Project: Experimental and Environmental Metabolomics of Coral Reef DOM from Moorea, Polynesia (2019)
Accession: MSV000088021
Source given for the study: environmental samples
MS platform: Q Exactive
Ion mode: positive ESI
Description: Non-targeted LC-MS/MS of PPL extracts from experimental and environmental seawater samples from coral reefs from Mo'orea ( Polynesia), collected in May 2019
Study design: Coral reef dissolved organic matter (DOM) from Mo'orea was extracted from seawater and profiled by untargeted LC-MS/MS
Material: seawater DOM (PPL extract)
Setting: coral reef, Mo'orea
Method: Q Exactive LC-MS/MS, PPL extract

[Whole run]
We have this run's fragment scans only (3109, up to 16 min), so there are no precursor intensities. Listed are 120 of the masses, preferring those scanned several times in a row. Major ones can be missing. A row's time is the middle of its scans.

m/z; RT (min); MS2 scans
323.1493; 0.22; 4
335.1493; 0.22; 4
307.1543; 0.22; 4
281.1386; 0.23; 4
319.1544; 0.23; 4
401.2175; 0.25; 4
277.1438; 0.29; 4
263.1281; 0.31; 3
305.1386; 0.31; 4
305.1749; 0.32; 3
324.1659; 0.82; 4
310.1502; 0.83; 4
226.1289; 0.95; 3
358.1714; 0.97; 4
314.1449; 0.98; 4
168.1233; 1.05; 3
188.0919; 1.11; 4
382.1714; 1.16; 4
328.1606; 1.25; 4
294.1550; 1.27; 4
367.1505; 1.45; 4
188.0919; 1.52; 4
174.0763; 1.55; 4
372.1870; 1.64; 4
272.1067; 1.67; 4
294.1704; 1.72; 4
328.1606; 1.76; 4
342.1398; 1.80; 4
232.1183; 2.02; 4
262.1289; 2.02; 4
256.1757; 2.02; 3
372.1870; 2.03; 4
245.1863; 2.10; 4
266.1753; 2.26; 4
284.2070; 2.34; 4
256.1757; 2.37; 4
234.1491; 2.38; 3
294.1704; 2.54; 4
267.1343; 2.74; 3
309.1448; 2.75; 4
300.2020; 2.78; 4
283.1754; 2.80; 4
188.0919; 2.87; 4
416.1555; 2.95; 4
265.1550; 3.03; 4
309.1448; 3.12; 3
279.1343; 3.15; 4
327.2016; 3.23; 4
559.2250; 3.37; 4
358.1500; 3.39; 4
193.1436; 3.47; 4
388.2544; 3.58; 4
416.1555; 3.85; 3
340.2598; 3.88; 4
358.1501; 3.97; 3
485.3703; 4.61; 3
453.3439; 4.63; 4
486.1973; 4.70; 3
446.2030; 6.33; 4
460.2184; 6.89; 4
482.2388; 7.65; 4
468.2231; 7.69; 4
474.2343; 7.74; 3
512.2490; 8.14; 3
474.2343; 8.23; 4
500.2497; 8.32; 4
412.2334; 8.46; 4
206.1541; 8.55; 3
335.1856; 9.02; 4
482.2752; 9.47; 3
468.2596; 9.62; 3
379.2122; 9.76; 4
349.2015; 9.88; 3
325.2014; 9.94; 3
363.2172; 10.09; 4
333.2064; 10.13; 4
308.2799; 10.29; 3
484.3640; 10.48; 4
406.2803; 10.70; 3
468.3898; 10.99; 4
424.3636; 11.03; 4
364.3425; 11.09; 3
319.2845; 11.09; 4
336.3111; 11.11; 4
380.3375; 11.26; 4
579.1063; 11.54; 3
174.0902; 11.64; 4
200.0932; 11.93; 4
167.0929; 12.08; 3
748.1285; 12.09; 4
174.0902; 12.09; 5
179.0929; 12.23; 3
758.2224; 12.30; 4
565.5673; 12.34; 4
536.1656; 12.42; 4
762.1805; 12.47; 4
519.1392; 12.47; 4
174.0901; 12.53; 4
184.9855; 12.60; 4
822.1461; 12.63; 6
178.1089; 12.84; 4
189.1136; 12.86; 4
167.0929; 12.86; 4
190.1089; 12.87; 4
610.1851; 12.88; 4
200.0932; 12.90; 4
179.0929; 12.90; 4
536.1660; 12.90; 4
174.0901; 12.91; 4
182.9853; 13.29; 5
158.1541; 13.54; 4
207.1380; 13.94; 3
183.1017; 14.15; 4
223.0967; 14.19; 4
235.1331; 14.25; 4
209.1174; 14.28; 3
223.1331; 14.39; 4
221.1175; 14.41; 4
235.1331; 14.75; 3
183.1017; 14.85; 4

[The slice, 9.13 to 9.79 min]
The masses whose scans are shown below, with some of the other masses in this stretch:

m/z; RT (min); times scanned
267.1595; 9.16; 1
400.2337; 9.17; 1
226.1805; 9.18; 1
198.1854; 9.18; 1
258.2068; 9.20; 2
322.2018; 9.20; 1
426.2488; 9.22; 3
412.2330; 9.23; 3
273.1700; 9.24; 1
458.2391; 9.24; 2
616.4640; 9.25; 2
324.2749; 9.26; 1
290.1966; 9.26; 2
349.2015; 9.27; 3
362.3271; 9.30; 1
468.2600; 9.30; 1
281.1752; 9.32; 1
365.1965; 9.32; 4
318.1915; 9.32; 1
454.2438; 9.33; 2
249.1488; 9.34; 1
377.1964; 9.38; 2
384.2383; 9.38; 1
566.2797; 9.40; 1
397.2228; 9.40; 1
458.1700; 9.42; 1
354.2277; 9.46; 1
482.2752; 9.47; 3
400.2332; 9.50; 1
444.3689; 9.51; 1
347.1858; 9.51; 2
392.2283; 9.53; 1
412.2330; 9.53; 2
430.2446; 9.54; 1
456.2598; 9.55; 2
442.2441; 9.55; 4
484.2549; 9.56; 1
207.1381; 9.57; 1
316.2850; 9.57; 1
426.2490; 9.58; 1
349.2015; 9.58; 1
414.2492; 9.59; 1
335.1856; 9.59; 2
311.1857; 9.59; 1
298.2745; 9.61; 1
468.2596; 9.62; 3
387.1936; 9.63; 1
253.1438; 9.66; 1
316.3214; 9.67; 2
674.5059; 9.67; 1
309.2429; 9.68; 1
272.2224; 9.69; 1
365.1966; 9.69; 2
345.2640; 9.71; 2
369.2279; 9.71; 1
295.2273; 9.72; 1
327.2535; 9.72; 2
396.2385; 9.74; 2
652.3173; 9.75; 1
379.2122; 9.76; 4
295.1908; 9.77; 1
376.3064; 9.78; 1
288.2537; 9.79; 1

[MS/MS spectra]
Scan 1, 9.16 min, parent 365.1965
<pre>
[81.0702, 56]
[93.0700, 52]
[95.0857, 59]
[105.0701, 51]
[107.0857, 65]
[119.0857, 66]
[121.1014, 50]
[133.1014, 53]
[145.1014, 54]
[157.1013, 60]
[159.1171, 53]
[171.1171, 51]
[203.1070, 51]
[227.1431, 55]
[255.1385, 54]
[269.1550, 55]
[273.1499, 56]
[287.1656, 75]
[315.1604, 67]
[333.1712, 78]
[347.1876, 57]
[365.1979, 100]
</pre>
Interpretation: Ion formula C20H29O6+; adduct and structure open.
Peak formulas, by exact mass: 81.0702: C6H9+ | 93.0700: C7H9+ | 95.0857: C7H11+ | 105.0701: C8H9+ | 107.0857: C8H11+ | 119.0857: C9H11+ | 121.1014: C9H13+ | 133.1014: C10H13+ | 145.1014: C11H13+ | 157.1013: C12H13+ | 159.1171: C12H15+ | 171.1171: C13H15+ | 203.1070: C13H15O2+ | 227.1431: C16H19O+ | 255.1385: C17H19O2+ | 269.1550: C18H21O2+ | 273.1499: C17H21O3+ (C3H8O3 lost) | 287.1656: C18H23O3+ (C2H6O3 lost) | 315.1604: C19H23O4+ | 333.1712: C19H25O5+ (CH4O lost) | 365.1979: precursor

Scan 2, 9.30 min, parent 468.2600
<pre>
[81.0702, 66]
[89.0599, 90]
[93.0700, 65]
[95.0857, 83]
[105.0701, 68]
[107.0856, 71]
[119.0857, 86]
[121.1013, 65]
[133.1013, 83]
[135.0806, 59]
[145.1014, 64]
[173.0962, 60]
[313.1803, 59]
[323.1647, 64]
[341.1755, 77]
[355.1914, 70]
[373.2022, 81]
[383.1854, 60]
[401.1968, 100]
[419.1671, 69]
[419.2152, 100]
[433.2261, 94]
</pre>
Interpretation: C24H38NO8+; most likely C24H34O8 as [M+NH4]+. No structure assigned.
Peak formulas, by exact mass: 81.0702: C6H9+ | 89.0599: C4H9O2+ | 93.0700: C7H9+ | 95.0857: C7H11+ | 105.0701: C8H9+ | 107.0856: C8H11+ | 119.0857: C9H11+ | 121.1013: C9H13+ | 133.1013: C10H13+ | 135.0806: C9H11O+ | 145.1014: C11H13+ | 173.0962: C12H13O+ | 323.1647: C21H23O3+ | 341.1755: C21H25O4+ | 355.1914: C22H27O4+ | 373.2022: C22H29O5+ | 383.1854: C23H27O5+ | 401.1968: C23H29O6+

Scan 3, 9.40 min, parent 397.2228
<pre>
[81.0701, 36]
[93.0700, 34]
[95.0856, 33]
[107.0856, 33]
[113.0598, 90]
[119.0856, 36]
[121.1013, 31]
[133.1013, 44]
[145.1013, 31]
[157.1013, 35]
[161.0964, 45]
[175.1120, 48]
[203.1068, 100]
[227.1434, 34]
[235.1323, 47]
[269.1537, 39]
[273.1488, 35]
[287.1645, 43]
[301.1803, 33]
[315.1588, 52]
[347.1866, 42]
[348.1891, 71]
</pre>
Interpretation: Ion formula C21H33O7+; adduct and structure open. This ion alone may not settle the call.
Peak formulas, by exact mass: 81.0701: C6H9+ | 93.0700: C7H9+ | 95.0856: C7H11+ | 107.0856: C8H11+ | 113.0598: C6H9O2+ | 119.0856: C9H11+ | 121.1013: C9H13+ | 133.1013: C10H13+ | 145.1013: C11H13+ | 157.1013: C12H13+ | 161.0964: C11H13O+ | 175.1120: C12H15O+ | 203.1068: C13H15O2+ | 235.1323: C14H19O3+ | 269.1537: C18H21O2+ | 287.1645: C18H23O3+ | 301.1803: C19H25O3+ | 315.1588: C19H23O4+ | 347.1866: C20H27O5+

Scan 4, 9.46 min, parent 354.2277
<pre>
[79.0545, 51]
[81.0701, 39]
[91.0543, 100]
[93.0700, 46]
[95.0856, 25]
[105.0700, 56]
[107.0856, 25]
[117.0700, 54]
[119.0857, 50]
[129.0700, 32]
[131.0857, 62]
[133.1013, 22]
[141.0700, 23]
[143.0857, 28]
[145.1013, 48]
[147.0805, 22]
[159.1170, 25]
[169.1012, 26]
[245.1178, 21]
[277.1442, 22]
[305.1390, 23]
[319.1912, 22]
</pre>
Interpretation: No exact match. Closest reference: 2(3H)-Furanone, 5-[4-[1-(acetyloxy)-4-oxo-5-[(2Z)-2-penten-1-yl]-2-cyclopenten-1-yl]butyl]dihydro-, CCC=CCC1C(=O)C=CC1(CCCCC1CCC(=O)O1)OC(C)=O ([M+NH4]+ 366.2275), shifted by -12.0000 (-C). Likely C19H28O5, observed as [M+NH4]+. The link is tentative.
Peak formulas, by exact mass: 79.0545: C6H7+ | 81.0701: C6H9+ | 91.0543: C7H7+ | 93.0700: C7H9+ | 95.0856: C7H11+ | 105.0700: C8H9+ | 107.0856: C8H11+ | 117.0700: C9H9+ | 119.0857: C9H11+ | 129.0700: C10H9+ | 131.0857: C10H11+ | 133.1013: C10H13+ | 141.0700: C11H9+ | 143.0857: C11H11+ | 145.1013: C11H13+ | 147.0805: C10H11O+ | 159.1170: C12H15+ | 169.1012: C13H13+

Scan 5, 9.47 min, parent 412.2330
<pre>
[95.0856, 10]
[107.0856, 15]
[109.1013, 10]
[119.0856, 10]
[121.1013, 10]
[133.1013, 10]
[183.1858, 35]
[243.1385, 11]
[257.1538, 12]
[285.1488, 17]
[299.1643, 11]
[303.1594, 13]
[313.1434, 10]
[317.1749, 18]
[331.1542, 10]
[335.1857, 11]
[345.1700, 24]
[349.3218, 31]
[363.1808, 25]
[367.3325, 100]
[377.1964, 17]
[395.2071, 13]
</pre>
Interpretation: C21H34NO7+; most likely C21H30O7 as [M+NH4]+. No structure assigned.
Peak formulas, by exact mass: 95.0856: C7H11+ | 107.0856: C8H11+ | 109.1013: C8H13+ | 119.0856: C9H11+ | 121.1013: C9H13+ | 133.1013: C10H13+ | 285.1488: C18H21O3+ | 299.1643: C19H23O3+ | 303.1594: C18H23O4+ | 313.1434: C19H21O4+ | 317.1749: C19H25O4+ | 331.1542: C19H23O5+ | 335.1857: C19H27O5+ (C2H7NO2 lost) | 345.1700: C20H25O5+ | 363.1808: C20H27O6+ | 377.1964: C21H29O6+ (H2O + NH3 lost) | 395.2071: C21H31O7+ (NH3 lost)

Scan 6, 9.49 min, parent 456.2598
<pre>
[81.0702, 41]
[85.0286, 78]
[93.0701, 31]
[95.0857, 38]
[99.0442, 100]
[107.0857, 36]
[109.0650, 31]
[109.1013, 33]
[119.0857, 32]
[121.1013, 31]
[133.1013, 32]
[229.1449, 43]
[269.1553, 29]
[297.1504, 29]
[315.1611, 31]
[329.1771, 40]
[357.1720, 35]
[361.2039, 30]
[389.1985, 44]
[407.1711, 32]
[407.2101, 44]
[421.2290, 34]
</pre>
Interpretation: C23H38NO8+; most likely C23H34O8 as [M+NH4]+. No structure assigned.
Peak formulas, by exact mass: 81.0702: C6H9+ | 85.0286: C4H5O2+ | 93.0701: C7H9+ | 95.0857: C7H11+ | 99.0442: C5H7O2+ | 107.0857: C8H11+ | 109.0650: C7H9O+ | 109.1013: C8H13+ | 119.0857: C9H11+ | 121.1013: C9H13+ | 133.1013: C10H13+

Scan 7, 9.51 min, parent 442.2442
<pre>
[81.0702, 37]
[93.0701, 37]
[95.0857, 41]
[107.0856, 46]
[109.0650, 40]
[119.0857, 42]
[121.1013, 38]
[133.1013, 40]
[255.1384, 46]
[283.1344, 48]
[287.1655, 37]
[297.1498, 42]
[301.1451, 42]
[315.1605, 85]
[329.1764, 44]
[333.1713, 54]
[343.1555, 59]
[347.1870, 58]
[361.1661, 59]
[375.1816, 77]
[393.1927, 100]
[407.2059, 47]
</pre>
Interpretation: C22H36NO8+; most likely C22H32O8 as [M+NH4]+. No structure assigned.
Peak formulas, by exact mass: 81.0702: C6H9+ | 93.0701: C7H9+ | 95.0857: C7H11+ | 107.0856: C8H11+ | 109.0650: C7H9O+ | 119.0857: C9H11+ | 121.1013: C9H13+ | 133.1013: C10H13+ | 297.1498: C19H21O3+ | 315.1605: C19H23O4+ | 343.1555: C20H23O5+ | 361.1661: C20H25O6+ | 375.1816: C21H27O6+ | 407.2059: C22H31O7+ (H2O + NH3 lost)

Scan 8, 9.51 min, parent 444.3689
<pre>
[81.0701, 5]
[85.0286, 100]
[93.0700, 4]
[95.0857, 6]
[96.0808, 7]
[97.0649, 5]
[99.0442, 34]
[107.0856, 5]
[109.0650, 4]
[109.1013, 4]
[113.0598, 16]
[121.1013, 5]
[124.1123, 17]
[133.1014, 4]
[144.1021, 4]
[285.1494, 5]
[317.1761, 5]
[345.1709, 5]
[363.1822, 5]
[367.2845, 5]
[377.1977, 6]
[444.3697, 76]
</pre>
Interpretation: Lipid: CAR 18:0;O (C25H49NO5, [M+H]+).
Peak formulas, by exact mass: 81.0701: C6H9+ | 85.0286: C4H5O2+ | 93.0700: C7H9+ | 95.0857: C7H11+ | 96.0808: C6H10N+ | 97.0649: C6H9O+ | 99.0442: C5H7O2+ | 107.0856: C8H11+ | 109.1013: C8H13+ | 113.0598: C6H9O2+ | 121.1013: C9H13+ | 124.1123: C8H14N+ | 367.2845: C22H39O4+ | 444.3697: precursor

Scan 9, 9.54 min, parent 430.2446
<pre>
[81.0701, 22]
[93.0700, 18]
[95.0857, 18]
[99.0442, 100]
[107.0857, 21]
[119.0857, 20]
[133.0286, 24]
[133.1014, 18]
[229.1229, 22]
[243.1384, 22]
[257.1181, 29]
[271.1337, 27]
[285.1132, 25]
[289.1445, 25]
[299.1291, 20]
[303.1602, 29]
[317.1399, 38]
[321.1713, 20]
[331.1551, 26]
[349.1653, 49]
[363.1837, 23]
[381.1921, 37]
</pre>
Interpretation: C21H36NO8+; most likely C21H32O8 as [M+NH4]+. No structure assigned.
Peak formulas, by exact mass: 81.0701: C6H9+ | 93.0700: C7H9+ | 95.0857: C7H11+ | 99.0442: C5H7O2+ | 107.0857: C8H11+ | 119.0857: C9H11+ | 133.0286: C8H5O2+ | 133.1014: C10H13+ | 229.1229: C15H17O2+ | 299.1291: C18H19O4+ | 303.1602: C18H23O4+ | 331.1551: C19H23O5+ | 349.1653: C19H25O6+ | 381.1921: C20H29O7+

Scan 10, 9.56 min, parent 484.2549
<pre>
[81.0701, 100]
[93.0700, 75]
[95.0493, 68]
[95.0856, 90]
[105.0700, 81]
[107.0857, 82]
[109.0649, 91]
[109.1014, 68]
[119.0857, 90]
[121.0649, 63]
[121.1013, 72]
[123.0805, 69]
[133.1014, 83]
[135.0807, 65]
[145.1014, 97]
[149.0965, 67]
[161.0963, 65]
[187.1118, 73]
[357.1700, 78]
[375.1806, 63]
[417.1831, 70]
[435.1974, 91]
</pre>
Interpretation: Ion formula probably C24H38NO9+.
Peak formulas, by exact mass: 81.0701: C6H9+ | 93.0700: C7H9+ | 95.0493: C6H7O+ | 95.0856: C7H11+ | 105.0700: C8H9+ | 107.0857: C8H11+ | 109.0649: C7H9O+ | 109.1014: C8H13+ | 119.0857: C9H11+ | 121.0649: C8H9O+ | 121.1013: C9H13+ | 123.0805: C8H11O+ | 133.1014: C10H13+ | 135.0807: C9H11O+ | 145.1014: C11H13+ | 149.0965: C10H13O+ | 161.0963: C11H13O+ | 187.1118: C13H15O+ | 357.1700: C21H25O5+ | 375.1806: C21H27O6+

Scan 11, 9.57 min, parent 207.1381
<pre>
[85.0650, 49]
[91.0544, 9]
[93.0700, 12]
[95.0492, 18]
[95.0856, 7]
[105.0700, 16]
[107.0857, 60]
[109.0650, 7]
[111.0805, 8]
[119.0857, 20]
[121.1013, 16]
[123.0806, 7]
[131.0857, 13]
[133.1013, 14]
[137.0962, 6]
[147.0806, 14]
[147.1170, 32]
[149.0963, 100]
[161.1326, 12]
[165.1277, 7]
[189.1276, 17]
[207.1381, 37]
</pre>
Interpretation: Ion formula C13H19O2+; adduct and structure open.
Peak formulas, by exact mass: 85.0650: C5H9O+ | 91.0544: C7H7+ | 93.0700: C7H9+ | 95.0492: C6H7O+ | 95.0856: C7H11+ | 105.0700: C8H9+ | 107.0857: C8H11+ | 109.0650: C7H9O+ (C6H10O lost) | 111.0805: C7H11O+ (C6H8O lost) | 119.0857: C9H11+ (C4H8O2 lost) | 121.1013: C9H13+ (C4H6O2 lost) | 123.0806: C8H11O+ (C5H8O lost) | 131.0857: C10H11+ (C3H8O2 lost) | 133.1013: C10H13+ (C3H6O2 lost) | 137.0962: C9H13O+ (C4H6O lost) | 147.0806: C10H11O+ (C3H8O lost) | 147.1170: C11H15+ (C2H4O2 lost) | 149.0963: C10H13O+ (C3H6O lost) | 161.1326: C12H17+ (CH2O2 lost) | 165.1277: C11H17O+ (C2H2O lost) | 189.1276: C13H17O+ (H2O lost) | 207.1381: precursor

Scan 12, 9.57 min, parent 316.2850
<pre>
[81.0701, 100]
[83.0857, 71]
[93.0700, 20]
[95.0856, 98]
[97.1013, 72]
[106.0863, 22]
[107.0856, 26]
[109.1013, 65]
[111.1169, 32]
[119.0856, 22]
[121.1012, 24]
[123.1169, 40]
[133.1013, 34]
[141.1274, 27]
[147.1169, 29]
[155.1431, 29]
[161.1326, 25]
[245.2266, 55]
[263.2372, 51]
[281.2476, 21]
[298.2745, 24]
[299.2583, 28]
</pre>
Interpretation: Ion formula C18H38NO3+; adduct and structure open.
Peak formulas, by exact mass: 81.0701: C6H9+ | 83.0857: C6H11+ | 93.0700: C7H9+ | 95.0856: C7H11+ | 97.1013: C7H13+ | 107.0856: C8H11+ | 109.1013: C8H13+ | 111.1169: C8H15+ | 119.0856: C9H11+ | 121.1012: C9H13+ | 123.1169: C9H15+ | 133.1013: C10H13+ | 141.1274: C9H17O+ | 147.1169: C11H15+ | 155.1431: C10H19O+ | 161.1326: C12H17+ | 245.2266: C18H29+ | 263.2372: C18H31O+ (2 H2O + NH3 lost) | 281.2476: C18H33O2+ (H2O + NH3 lost) | 298.2745: C18H36NO2+ (H2O lost) | 299.2583: C18H35O3+ (NH3 lost)

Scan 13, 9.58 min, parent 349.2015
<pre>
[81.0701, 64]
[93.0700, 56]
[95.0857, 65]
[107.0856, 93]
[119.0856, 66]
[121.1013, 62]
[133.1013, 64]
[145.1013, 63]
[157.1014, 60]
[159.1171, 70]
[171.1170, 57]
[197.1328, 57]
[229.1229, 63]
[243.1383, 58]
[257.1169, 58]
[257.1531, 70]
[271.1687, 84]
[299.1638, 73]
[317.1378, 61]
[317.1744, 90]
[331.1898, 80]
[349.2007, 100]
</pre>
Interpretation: C20H29O5+; most likely C20H28O5 as [M+H]+. No structure assigned.
Peak formulas, by exact mass: 81.0701: C6H9+ | 93.0700: C7H9+ | 95.0857: C7H11+ | 107.0856: C8H11+ | 119.0856: C9H11+ | 121.1013: C9H13+ | 133.1013: C10H13+ | 145.1013: C11H13+ | 157.1014: C12H13+ | 159.1171: C12H15+ | 171.1170: C13H15+ | 197.1328: C15H17+ | 229.1229: C15H17O2+ | 243.1383: C16H19O2+ | 257.1531: C17H21O2+ (C3H8O3 lost) | 271.1687: C18H23O2+ (C2H6O3 lost) | 299.1638: C19H23O3+ | 317.1744: C19H25O4+ (CH4O lost) | 349.2007: precursor

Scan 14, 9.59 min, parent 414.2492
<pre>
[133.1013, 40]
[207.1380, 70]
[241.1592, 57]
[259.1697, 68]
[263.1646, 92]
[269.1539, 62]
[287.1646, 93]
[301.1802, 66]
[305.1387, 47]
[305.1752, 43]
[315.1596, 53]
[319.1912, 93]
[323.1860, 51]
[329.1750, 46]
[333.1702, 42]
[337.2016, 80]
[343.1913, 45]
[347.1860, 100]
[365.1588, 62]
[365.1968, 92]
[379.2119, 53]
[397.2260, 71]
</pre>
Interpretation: C21H36NO7+; most likely C21H32O7 as [M+NH4]+. No structure assigned.
Peak formulas, by exact mass: 133.1013: C10H13+ | 207.1380: C13H19O2+ | 263.1646: C16H23O3+ | 269.1539: C18H21O2+ | 287.1646: C18H23O3+ | 301.1802: C19H25O3+ | 305.1752: C18H25O4+ | 315.1596: C19H23O4+ | 319.1912: C19H27O4+ | 323.1860: C18H27O5+ (C3H9NO2 lost) | 329.1750: C20H25O4+ | 333.1702: C19H25O5+ | 337.2016: C19H29O5+ (C2H7NO2 lost) | 343.1913: C21H27O4+ | 347.1860: C20H27O5+ | 365.1968: C20H29O6+ | 379.2119: C21H31O6+ (H2O + NH3 lost)

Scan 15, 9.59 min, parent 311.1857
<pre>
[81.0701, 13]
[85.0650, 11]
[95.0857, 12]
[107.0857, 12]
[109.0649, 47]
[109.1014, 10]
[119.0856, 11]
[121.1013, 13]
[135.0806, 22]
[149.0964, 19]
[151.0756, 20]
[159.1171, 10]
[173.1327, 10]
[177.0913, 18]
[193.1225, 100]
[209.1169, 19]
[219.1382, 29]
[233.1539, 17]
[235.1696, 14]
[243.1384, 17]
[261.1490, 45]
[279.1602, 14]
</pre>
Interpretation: C17H27O5+; most likely C17H26O5 as [M+H]+. No structure assigned.
Peak formulas, by exact mass: 81.0701: C6H9+ | 85.0650: C5H9O+ | 95.0857: C7H11+ | 107.0857: C8H11+ | 109.0649: C7H9O+ | 109.1014: C8H13+ | 119.0856: C9H11+ | 121.1013: C9H13+ | 135.0806: C9H11O+ | 149.0964: C10H13O+ | 151.0756: C9H11O2+ | 159.1171: C12H15+ | 173.1327: C13H17+ | 177.0913: C11H13O2+ | 193.1225: C12H17O2+ | 209.1169: C12H17O3+ | 219.1382: C14H19O2+ (C3H8O3 lost) | 233.1539: C15H21O2+ (C2H6O3 lost) | 235.1696: C15H23O2+ (C2H4O3 lost) | 243.1384: C16H19O2+ | 261.1490: C16H21O3+ | 279.1602: C16H23O4+ (CH4O lost)

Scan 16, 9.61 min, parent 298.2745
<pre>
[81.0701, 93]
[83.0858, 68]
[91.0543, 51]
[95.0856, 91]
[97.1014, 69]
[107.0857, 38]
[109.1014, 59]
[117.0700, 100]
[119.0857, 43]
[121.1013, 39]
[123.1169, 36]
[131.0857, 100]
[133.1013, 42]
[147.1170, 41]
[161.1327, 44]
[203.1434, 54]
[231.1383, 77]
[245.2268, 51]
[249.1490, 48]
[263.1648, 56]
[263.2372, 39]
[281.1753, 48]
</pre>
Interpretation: Ion formula C18H36NO2+; adduct and structure open.
Peak formulas, by exact mass: 81.0701: C6H9+ | 83.0858: C6H11+ | 91.0543: C7H7+ | 95.0856: C7H11+ | 97.1014: C7H13+ | 107.0857: C8H11+ | 109.1014: C8H13+ | 117.0700: C9H9+ | 119.0857: C9H11+ | 121.1013: C9H13+ | 123.1169: C9H15+ | 131.0857: C10H11+ | 133.1013: C10H13+ | 147.1170: C11H15+ | 161.1327: C12H17+ | 245.2268: C18H29+ (2 H2O + NH3 lost) | 263.2372: C18H31O+ (H2O + NH3 lost)

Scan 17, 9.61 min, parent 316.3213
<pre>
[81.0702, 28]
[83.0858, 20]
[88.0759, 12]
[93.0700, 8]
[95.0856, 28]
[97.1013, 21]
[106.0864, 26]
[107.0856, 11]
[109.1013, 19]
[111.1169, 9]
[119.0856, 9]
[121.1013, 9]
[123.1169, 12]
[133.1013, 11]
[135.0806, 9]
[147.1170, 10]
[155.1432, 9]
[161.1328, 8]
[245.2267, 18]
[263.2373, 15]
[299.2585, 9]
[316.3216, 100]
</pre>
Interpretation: Ion formula C19H42NO2+; adduct and structure open.
Peak formulas, by exact mass: 81.0702: C6H9+ | 83.0858: C6H11+ | 93.0700: C7H9+ | 95.0856: C7H11+ | 97.1013: C7H13+ | 107.0856: C8H11+ | 109.1013: C8H13+ | 111.1169: C8H15+ | 121.1013: C9H13+ | 123.1169: C9H15+ | 155.1432: C10H19O+ | 316.3216: precursor

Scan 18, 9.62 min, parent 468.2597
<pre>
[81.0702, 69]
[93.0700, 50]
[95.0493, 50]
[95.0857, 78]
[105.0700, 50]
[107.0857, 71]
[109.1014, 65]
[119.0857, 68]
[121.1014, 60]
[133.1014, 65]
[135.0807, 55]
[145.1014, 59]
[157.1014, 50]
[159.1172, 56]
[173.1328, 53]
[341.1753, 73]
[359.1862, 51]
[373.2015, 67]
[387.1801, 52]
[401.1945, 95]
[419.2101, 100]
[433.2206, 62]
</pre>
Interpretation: C24H38NO8+; most likely C24H34O8 as [M+NH4]+. No structure assigned.
Peak formulas, by exact mass: 81.0702: C6H9+ | 93.0700: C7H9+ | 95.0493: C6H7O+ | 95.0857: C7H11+ | 105.0700: C8H9+ | 107.0857: C8H11+ | 109.1014: C8H13+ | 119.0857: C9H11+ | 121.1014: C9H13+ | 133.1014: C10H13+ | 135.0807: C9H11O+ | 145.1014: C11H13+ | 157.1014: C12H13+ | 159.1172: C12H15+ | 173.1328: C13H17+ | 341.1753: C21H25O4+ | 359.1862: C21H27O5+ | 373.2015: C22H29O5+ | 387.1801: C22H27O6+

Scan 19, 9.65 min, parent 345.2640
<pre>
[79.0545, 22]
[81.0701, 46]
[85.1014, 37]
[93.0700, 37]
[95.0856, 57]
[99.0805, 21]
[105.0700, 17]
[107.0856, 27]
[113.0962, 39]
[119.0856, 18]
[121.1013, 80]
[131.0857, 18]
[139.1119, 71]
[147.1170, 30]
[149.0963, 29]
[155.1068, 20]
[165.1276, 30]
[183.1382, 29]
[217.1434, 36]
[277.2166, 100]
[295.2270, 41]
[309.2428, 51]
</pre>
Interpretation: Tentatively the lipid FA 18:1;O3 methyl ester (C19H36O5, [M+H]+).
Peak formulas, by exact mass: 79.0545: C6H7+ | 81.0701: C6H9+ | 85.1014: C6H13+ | 93.0700: C7H9+ | 95.0856: C7H11+ | 99.0805: C6H11O+ | 105.0700: C8H9+ | 107.0856: C8H11+ | 113.0962: C7H13O+ | 119.0856: C9H11+ | 121.1013: C9H13+ | 131.0857: C10H11+ | 139.1119: C9H15O+ | 147.1170: C11H15+ | 149.0963: C10H13O+ | 155.1068: C9H15O2+ | 165.1276: C11H17O+ | 183.1382: C11H19O2+ | 217.1434: C11H21O4+ | 277.2166: C18H29O2+ | 295.2270: C18H31O3+ | 309.2428: C19H33O3+ (2 H2O lost)

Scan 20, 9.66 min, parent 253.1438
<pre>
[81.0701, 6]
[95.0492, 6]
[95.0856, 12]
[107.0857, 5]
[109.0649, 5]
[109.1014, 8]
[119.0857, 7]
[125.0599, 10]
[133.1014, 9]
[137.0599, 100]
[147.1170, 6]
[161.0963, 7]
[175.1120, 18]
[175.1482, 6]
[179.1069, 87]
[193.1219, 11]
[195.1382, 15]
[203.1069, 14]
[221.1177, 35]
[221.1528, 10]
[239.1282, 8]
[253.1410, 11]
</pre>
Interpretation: C14H21O4+; most likely C14H20O4 as [M+H]+. No structure assigned.
Peak formulas, by exact mass: 81.0701: C6H9+ | 95.0492: C6H7O+ | 95.0856: C7H11+ | 107.0857: C8H11+ | 109.0649: C7H9O+ | 109.1014: C8H13+ | 119.0857: C9H11+ | 125.0599: C7H9O2+ | 133.1014: C10H13+ | 137.0599: C8H9O2+ | 147.1170: C11H15+ | 161.0963: C11H13O+ (C3H8O3 lost) | 175.1120: C12H15O+ (C2H6O3 lost) | 175.1482: C13H19+ (CH2O4 lost) | 179.1069: C11H15O2+ (C3H6O2 lost) | 193.1219: C12H17O2+ (C2H4O2 lost) | 195.1382: C12H19O2+ (C2H2O2 lost) | 203.1069: C13H15O2+ | 221.1177: C13H17O3+ (CH4O lost) | 239.1282: C13H19O4+ (CH2 lost) | 253.1410: precursor

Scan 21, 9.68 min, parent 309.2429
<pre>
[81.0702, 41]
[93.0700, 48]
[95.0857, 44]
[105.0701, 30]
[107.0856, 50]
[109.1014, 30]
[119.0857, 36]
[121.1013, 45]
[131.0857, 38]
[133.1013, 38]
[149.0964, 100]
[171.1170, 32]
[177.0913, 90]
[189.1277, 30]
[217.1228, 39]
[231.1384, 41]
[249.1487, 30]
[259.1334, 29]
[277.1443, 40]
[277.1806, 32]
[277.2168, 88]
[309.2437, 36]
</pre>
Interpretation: Comes out with scan 19, and the two masses fit one molecule, C19H36O5, as [M+H]+ there and [M+H-2H2O]+ here. The ion is then C19H33O3+.
Peak formulas, by exact mass: 81.0702: C6H9+ | 93.0700: C7H9+ | 95.0857: C7H11+ | 105.0701: C8H9+ | 107.0856: C8H11+ | 109.1014: C8H13+ | 119.0857: C9H11+ | 121.1013: C9H13+ | 131.0857: C10H11+ | 133.1013: C10H13+ | 149.0964: C10H13O+ | 277.2168: C18H29O2+ (CH4O lost) | 309.2437: precursor

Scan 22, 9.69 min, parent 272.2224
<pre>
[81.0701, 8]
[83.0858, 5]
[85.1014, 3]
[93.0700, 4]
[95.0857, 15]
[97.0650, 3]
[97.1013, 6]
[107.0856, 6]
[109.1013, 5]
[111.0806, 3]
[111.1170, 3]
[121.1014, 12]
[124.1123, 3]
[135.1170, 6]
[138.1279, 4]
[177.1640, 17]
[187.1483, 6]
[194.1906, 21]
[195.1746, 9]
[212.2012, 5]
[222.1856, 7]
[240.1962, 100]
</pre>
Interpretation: Ion formula C15H30NO3+; adduct and structure open.
Peak formulas, by exact mass: 81.0701: C6H9+ | 83.0858: C6H11+ | 95.0857: C7H11+ | 97.1013: C7H13+ | 107.0856: C8H11+ | 109.1013: C8H13+ | 121.1014: C9H13+ | 135.1170: C10H15+ | 177.1640: C13H21+ | 187.1483: C14H19+ | 194.1906: C13H24N+ (C2H6O3 lost) | 195.1746: C13H23O+ (C2H7NO2 lost) | 212.2012: C13H26NO+ (C2H4O2 lost) | 222.1856: C14H24NO+ | 240.1962: C14H26NO2+ (CH4O lost)

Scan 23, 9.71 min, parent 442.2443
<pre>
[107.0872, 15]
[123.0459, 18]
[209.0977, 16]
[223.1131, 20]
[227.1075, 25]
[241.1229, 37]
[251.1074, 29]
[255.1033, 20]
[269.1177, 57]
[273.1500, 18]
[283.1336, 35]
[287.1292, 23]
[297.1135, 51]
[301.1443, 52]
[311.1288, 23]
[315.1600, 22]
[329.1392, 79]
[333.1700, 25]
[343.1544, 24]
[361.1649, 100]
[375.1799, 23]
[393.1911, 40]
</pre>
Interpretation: C22H36NO8+; most likely C22H32O8 as [M+NH4]+. No structure assigned.
Peak formulas, by exact mass: 227.1075: C15H15O2+ | 241.1229: C16H17O2+ | 311.1288: C19H19O4+ | 315.1600: C19H23O4+ | 329.1392: C19H21O5+ | 333.1700: C19H25O5+ | 343.1544: C20H23O5+ | 361.1649: C20H25O6+ | 375.1799: C21H27O6+ | 393.1911: C21H29O7+

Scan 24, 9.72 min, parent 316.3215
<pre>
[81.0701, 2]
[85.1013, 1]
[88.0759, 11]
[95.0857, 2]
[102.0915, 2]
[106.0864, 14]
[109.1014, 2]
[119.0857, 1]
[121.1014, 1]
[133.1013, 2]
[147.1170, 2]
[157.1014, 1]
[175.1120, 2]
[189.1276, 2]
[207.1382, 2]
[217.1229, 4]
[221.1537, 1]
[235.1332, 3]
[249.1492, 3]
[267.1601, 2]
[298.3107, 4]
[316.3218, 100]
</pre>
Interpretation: Ion formula C19H42NO2+; adduct and structure open.
Peak formulas, by exact mass: 81.0701: C6H9+ | 85.1013: C6H13+ | 88.0759: C4H10NO+ | 95.0857: C7H11+ | 102.0915: C5H12NO+ | 106.0864: C4H12NO2+ | 109.1014: C8H13+ | 121.1014: C9H13+ | 298.3107: C19H40NO+ (H2O lost) | 316.3218: precursor

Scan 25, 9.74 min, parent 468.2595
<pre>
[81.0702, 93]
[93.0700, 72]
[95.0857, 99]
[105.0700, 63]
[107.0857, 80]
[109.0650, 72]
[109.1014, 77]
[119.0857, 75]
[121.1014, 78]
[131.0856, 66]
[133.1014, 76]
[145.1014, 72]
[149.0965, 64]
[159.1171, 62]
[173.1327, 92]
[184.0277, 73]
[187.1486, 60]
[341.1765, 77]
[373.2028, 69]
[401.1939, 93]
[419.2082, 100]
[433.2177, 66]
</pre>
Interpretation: C24H38NO8+; most likely C24H34O8 as [M+NH4]+. No structure assigned.
Peak formulas, by exact mass: 81.0702: C6H9+ | 93.0700: C7H9+ | 95.0857: C7H11+ | 105.0700: C8H9+ | 107.0857: C8H11+ | 109.0650: C7H9O+ | 109.1014: C8H13+ | 119.0857: C9H11+ | 121.1014: C9H13+ | 131.0856: C10H11+ | 133.1014: C10H13+ | 145.1014: C11H13+ | 149.0965: C10H13O+ | 159.1171: C12H15+ | 173.1327: C13H17+ | 187.1486: C14H19+ | 419.2082: C23H31O7+

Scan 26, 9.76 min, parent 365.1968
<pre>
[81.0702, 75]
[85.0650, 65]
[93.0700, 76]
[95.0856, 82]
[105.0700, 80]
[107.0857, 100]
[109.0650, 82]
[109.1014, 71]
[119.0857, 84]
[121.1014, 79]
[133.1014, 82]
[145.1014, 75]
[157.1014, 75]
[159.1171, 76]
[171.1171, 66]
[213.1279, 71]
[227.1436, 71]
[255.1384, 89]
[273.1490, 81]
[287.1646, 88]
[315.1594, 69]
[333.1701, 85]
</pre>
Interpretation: Ion formula probably C20H29O6+.
Peak formulas, by exact mass: 81.0702: C6H9+ | 85.0650: C5H9O+ | 93.0700: C7H9+ | 95.0856: C7H11+ | 105.0700: C8H9+ | 107.0857: C8H11+ | 109.0650: C7H9O+ | 109.1014: C8H13+ | 119.0857: C9H11+ | 121.1014: C9H13+ | 133.1014: C10H13+ | 145.1014: C11H13+ | 157.1014: C12H13+ | 159.1171: C12H15+ | 171.1171: C13H15+ | 213.1279: C15H17O+ | 227.1436: C16H19O+ | 255.1384: C17H19O2+ | 273.1490: C17H21O3+ (C3H8O3 lost) | 287.1646: C18H23O3+ (C2H6O3 lost) | 315.1594: C19H23O4+ | 333.1701: C19H25O5+ (CH4O lost)

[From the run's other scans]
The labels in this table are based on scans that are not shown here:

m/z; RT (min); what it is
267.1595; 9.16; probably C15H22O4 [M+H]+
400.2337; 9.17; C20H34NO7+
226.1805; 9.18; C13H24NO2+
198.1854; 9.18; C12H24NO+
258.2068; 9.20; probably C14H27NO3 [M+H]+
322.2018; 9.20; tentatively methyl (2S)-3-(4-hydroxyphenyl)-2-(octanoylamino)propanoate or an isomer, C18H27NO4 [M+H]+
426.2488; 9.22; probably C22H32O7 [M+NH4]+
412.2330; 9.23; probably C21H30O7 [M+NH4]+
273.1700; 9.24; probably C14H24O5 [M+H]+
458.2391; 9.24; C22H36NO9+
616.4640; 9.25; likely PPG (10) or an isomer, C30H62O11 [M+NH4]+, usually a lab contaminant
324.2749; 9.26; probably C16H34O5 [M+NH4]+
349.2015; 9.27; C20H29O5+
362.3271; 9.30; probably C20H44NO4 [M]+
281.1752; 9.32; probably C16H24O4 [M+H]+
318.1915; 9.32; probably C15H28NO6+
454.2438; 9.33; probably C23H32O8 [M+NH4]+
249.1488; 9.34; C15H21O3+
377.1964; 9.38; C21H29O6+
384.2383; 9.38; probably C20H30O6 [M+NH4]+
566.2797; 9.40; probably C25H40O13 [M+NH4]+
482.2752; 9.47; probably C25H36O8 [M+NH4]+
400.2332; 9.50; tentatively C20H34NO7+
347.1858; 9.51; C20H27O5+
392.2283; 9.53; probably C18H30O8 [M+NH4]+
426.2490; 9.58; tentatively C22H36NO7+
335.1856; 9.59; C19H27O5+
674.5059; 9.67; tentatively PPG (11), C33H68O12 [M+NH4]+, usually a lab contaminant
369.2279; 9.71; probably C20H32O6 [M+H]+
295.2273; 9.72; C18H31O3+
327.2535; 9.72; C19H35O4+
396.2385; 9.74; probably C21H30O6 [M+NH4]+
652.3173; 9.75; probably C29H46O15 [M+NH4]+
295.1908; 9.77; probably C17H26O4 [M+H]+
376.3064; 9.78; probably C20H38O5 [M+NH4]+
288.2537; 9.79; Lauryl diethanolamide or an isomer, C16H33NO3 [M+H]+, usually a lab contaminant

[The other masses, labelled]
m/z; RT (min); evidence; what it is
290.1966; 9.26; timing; probably [M+NH4]+ of the molecule that gives 273.1700 (C14H24O5)
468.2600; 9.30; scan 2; probably C24H34O8 [M+NH4]+
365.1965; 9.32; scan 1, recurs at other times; C20H29O6+ (perhaps background, or a peak's tail)
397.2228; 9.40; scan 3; probably C21H33O7+
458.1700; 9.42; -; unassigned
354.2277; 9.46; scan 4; probably C19H28O5 [M+NH4]+
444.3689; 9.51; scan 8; CAR 18:0;O, C25H49NO5 [M+H]+
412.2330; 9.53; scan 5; probably C21H30O7 [M+NH4]+
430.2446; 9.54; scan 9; probably C21H32O8 [M+NH4]+
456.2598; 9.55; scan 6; probably C23H34O8 [M+NH4]+
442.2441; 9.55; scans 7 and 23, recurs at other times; probably C22H32O8 [M+NH4]+ (perhaps background, or a peak's tail)
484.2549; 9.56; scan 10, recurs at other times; tentatively C24H38NO9+ (perhaps background, or a peak's tail)
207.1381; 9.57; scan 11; C13H19O2+
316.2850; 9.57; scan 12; C18H38NO3+
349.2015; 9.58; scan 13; probably C20H28O5 [M+H]+
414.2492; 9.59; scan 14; probably C21H32O7 [M+NH4]+
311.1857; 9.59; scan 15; probably C17H26O5 [M+H]+
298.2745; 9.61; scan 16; C18H36NO2+
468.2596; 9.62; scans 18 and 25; probably C24H34O8 [M+NH4]+
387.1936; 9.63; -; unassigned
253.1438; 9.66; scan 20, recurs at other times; probably C14H20O4 [M+H]+ (perhaps background, or a peak's tail)
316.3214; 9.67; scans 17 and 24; C19H42NO2+
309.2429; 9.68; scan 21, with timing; probably [M+H-2H2O]+ of the molecule that gives 345.2640 (tentatively FA 18:1;O3 methyl ester)
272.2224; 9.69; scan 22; C15H30NO3+
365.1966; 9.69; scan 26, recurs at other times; tentatively C20H29O6+ (perhaps background, or a peak's tail)
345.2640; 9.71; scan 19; tentatively FA 18:1;O3 methyl ester, C19H36O5 [M+H]+
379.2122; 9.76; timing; probably [M+H]+ of the molecule that gives 396.2385 (C21H30O6)

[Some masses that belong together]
- At 9.24 min, 2 masses probably come from one molecule, C14H24O5: 273.1700 [M+H]+ and 290.1966 [M+NH4]+.
- At 9.71 min, 2 masses probably come from one molecule, tentatively FA 18:1;O3 methyl ester (C19H36O5): 345.2640 [M+H]+ and 309.2429 [M+H-2H2O]+.
- At 9.74 min, 2 masses probably come from one molecule, C21H30O6: 396.2385 [M+NH4]+ and 379.2122 [M+H]+.